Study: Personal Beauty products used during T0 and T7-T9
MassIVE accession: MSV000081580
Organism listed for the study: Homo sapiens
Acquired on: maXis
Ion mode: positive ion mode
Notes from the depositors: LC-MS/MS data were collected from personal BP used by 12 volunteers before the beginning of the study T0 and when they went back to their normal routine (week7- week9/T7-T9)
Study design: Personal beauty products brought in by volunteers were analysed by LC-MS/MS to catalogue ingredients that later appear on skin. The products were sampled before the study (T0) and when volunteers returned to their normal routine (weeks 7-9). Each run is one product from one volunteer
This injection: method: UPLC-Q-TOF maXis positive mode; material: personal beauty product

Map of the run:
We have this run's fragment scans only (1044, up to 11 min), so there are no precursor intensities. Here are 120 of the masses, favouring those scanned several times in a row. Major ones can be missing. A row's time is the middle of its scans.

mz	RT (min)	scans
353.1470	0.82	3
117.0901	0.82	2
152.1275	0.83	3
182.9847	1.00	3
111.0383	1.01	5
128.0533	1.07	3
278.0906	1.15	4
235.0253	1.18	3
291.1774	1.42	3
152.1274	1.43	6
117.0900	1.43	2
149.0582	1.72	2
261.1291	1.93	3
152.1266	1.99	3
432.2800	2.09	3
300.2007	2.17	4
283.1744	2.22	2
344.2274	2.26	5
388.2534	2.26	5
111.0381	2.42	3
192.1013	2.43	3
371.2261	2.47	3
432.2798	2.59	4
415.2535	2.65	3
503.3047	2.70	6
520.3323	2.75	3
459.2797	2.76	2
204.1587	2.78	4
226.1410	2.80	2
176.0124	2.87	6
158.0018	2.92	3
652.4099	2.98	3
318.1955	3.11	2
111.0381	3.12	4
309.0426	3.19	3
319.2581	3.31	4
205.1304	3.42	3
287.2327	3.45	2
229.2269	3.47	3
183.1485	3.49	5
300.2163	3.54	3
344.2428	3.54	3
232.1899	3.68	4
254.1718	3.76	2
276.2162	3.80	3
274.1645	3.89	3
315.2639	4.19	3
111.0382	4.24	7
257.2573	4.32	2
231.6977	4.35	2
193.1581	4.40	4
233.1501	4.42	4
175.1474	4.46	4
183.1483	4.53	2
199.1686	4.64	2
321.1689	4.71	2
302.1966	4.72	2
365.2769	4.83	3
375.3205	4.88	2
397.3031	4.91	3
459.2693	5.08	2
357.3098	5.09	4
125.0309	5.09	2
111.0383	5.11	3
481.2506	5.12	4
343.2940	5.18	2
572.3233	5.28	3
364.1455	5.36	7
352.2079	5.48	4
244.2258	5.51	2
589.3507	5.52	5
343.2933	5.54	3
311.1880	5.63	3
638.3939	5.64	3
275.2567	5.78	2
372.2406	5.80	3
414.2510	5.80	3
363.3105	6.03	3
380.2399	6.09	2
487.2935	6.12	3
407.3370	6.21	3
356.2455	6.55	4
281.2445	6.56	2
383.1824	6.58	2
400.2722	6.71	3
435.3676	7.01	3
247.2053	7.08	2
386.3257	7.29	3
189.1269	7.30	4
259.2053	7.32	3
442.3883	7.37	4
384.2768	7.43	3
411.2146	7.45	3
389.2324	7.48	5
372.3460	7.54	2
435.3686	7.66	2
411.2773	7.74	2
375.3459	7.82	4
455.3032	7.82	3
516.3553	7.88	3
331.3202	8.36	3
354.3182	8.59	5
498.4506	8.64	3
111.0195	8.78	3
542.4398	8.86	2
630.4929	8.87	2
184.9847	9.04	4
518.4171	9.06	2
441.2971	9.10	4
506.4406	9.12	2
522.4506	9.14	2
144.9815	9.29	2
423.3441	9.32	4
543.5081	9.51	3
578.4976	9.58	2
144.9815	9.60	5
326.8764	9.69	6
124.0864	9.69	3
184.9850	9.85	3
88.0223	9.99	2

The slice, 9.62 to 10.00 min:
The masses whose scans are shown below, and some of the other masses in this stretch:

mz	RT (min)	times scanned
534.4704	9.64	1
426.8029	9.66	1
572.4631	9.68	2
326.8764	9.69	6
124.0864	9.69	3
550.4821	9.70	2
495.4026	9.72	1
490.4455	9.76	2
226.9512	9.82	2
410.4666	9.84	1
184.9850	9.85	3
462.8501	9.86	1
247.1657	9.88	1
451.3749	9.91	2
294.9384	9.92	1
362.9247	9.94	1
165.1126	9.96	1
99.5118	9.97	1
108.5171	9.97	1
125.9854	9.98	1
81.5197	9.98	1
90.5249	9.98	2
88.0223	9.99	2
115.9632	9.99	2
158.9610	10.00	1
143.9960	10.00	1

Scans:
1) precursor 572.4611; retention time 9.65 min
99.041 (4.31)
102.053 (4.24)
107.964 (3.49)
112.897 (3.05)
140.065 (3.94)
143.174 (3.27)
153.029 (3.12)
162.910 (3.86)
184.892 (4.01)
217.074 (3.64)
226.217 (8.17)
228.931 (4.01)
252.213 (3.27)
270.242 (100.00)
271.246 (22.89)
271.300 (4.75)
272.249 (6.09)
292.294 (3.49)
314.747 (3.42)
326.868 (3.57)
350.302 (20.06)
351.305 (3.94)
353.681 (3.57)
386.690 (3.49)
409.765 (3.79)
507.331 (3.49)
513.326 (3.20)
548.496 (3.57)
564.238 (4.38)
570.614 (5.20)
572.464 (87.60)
Ion formula probably C34H63NNaO4+. This ion alone may not settle the call. (p = 0.59).
Peaks: 99.041 C3H8NaO2+ | 226.217 C14H28NO+ | 270.242 C16H32NO2+ | 271.300 C18H39O+ | 572.464 precursor

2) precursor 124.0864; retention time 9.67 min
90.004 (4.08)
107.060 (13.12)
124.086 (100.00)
Likely formula C6H9N3 ([M+H]+, ion C6H10N3+). A better scan would help confirm this. (p = 0.82).
Chance of each structure for C6H9N3 [M+H]+: benzene-1,3,5-triamine, Nc1cc(N)cc(N)c1: 23% | benzene-1,2,4-triamine, Nc1ccc(N)c(N)c1: 16% | 1,2,3,4-tetrahydrocyclopenta[c]pyrazol-4-amine, NC1C=CC2=C1CNN2: 3% | other: 58%
Peaks: 107.060 C6H7N2+ (loss of NH3) | 124.086 precursor

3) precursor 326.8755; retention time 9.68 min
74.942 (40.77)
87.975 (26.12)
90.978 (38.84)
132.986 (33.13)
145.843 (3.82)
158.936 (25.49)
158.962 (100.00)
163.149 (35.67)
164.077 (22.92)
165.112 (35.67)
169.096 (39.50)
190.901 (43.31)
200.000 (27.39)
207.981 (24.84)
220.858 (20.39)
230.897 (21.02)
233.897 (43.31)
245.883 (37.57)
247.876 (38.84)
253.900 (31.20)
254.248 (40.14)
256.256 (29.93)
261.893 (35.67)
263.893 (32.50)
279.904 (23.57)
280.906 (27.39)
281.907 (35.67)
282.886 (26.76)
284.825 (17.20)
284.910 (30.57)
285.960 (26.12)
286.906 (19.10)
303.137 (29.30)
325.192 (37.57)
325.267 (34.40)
Mass differences fit CO2 to 282.886.

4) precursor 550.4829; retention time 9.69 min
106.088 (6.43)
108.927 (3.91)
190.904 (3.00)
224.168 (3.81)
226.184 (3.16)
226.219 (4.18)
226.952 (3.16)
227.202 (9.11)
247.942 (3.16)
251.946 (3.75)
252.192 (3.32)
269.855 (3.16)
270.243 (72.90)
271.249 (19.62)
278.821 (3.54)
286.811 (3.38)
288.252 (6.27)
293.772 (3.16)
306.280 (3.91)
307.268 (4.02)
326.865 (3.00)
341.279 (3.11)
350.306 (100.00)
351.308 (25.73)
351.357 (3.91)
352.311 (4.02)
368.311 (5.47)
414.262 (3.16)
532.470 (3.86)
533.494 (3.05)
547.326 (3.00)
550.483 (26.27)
Ion formula probably C34H64NO4+. (p = 0.81).
Peaks: 227.202 C14H27O2+ | 270.243 C16H32NO2+ | 288.252 C16H34NO3+ | 350.306 C22H40NO2+ | 550.483 precursor

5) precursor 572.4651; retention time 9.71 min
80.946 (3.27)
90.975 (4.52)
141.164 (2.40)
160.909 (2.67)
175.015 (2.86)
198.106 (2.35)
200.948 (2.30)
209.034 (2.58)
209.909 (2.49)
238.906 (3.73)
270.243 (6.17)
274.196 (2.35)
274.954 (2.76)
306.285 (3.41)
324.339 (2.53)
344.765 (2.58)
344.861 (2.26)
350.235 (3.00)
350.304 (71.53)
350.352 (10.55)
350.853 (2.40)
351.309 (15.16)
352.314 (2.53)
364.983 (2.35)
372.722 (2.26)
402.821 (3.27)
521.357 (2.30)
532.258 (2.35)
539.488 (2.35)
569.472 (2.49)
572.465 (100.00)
Ion formula probably C34H63NNaO4+. This ion alone may not settle the call. (p = 0.79).
Peaks: 270.243 C16H32NO2+ | 572.465 precursor

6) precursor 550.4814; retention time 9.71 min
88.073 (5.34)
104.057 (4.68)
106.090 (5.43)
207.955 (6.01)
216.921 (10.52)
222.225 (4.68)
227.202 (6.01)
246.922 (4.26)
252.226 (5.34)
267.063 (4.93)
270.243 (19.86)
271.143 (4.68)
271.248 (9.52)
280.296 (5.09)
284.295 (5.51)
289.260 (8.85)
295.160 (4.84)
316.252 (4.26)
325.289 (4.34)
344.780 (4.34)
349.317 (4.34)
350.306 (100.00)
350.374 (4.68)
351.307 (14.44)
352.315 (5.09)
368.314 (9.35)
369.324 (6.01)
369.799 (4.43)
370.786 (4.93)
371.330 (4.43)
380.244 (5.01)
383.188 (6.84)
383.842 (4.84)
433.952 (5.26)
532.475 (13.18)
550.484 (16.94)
Ion formula probably C34H64NO4+. A better scan would help confirm this. (p = 0.79).
Peaks: 227.202 C14H27O2+ | 270.243 C16H32NO2+ | 284.295 C18H38NO+ | 350.306 C22H40NO2+ | 368.314 C22H42NO3+ | 532.475 C34H62NO3+ (loss of H2O) | 550.484 precursor

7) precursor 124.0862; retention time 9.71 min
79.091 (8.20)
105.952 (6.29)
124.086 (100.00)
Composition C6H10N3+; not identified further. A better scan would help confirm this.

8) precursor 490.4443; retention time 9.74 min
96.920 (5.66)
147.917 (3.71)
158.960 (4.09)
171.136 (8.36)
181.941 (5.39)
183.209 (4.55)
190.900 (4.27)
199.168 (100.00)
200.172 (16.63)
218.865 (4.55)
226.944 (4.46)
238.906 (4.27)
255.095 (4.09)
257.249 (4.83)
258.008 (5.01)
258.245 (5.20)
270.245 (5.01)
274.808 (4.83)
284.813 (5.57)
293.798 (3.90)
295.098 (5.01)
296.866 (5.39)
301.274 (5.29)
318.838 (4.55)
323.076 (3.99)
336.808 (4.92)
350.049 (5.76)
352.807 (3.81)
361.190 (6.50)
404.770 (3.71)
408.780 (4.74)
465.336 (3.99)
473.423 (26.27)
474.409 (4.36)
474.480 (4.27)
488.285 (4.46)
Tentative formulas, best first: C28H60NO5+ 0.12.

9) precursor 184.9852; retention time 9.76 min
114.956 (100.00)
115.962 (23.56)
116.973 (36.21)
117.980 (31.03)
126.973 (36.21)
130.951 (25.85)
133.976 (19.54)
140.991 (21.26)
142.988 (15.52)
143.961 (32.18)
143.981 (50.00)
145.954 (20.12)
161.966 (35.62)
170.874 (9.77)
Likely inorganic or metal-containing ion. A better scan would help confirm this. (p = 0.78)

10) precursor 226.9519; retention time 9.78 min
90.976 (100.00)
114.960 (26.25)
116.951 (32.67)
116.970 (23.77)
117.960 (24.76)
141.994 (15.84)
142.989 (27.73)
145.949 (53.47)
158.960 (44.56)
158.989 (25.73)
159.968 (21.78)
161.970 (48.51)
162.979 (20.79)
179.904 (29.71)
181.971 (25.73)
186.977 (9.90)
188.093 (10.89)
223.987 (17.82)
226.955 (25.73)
Likely salt cluster ion. A better scan would help confirm this. (p = 0.78)

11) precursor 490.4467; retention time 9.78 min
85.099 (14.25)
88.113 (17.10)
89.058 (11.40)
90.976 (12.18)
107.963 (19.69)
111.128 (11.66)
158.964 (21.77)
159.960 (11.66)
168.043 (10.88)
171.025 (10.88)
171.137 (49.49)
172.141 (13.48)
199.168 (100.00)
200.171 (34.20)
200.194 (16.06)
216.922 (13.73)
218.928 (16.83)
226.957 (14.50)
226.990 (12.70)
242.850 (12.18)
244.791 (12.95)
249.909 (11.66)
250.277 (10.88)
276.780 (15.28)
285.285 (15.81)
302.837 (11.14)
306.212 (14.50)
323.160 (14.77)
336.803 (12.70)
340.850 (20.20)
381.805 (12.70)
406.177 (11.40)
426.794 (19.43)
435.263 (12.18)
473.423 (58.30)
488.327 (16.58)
By mass alone: 88.113 C5H14N+. Tentative formulas, best first: C28H60NO5+ 0.19.

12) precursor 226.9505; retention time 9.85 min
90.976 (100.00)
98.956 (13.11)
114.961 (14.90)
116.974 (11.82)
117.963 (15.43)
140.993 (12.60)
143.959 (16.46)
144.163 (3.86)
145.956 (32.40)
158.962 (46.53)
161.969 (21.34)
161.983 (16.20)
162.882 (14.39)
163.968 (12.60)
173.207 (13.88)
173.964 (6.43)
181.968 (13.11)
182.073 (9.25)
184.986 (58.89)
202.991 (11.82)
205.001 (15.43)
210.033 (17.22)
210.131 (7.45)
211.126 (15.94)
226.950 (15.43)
Likely salt cluster ion. A better scan would help confirm this. (p = 0.74)

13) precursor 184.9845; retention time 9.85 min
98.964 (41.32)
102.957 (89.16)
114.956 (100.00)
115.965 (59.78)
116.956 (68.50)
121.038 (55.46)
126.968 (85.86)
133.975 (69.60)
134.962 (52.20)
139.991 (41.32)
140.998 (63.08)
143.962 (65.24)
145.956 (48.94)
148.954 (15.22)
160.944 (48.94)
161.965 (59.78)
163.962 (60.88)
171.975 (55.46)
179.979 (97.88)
Likely inorganic or metal-containing ion. A better scan would help confirm this. (p = 0.72)

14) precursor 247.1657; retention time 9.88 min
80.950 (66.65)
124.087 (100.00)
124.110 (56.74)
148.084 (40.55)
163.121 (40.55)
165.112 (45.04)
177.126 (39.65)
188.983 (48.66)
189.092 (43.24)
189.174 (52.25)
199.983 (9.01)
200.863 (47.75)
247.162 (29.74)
Ion formula probably C12H19N6+. A better scan would help confirm this. Much of the strong signal is not assigned to this ion.

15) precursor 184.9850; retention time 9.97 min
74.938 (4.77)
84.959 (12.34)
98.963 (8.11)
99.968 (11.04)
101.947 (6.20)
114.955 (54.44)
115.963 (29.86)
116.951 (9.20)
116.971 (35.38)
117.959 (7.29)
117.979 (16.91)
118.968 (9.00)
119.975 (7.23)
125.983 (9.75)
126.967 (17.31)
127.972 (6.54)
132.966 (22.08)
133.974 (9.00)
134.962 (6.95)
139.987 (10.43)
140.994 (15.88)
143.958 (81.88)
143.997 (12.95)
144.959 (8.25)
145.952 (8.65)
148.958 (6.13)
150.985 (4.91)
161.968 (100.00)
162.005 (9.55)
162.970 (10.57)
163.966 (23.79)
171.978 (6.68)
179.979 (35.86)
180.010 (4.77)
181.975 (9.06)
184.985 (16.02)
Likely inorganic or metal-containing ion. A better scan would help confirm this. (p = 0.78)

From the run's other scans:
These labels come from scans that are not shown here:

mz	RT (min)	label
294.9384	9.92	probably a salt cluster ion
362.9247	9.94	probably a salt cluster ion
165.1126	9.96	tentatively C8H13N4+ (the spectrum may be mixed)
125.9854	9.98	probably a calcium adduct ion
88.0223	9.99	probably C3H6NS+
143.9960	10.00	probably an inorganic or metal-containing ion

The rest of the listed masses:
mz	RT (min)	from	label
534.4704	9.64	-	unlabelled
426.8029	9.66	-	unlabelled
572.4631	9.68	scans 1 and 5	tentatively C34H63NNaO4+
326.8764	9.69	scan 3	unlabelled
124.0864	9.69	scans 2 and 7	probably C6H9N3 [M+H]+
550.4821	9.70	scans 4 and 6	tentatively C34H64NO4+
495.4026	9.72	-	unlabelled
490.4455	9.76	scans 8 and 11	unlabelled
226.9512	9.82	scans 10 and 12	probably a salt cluster ion
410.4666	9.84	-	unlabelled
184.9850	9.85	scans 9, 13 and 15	probably an inorganic or metal-containing ion
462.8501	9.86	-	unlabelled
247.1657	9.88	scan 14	tentatively C12H19N6+ (the spectrum may be mixed)
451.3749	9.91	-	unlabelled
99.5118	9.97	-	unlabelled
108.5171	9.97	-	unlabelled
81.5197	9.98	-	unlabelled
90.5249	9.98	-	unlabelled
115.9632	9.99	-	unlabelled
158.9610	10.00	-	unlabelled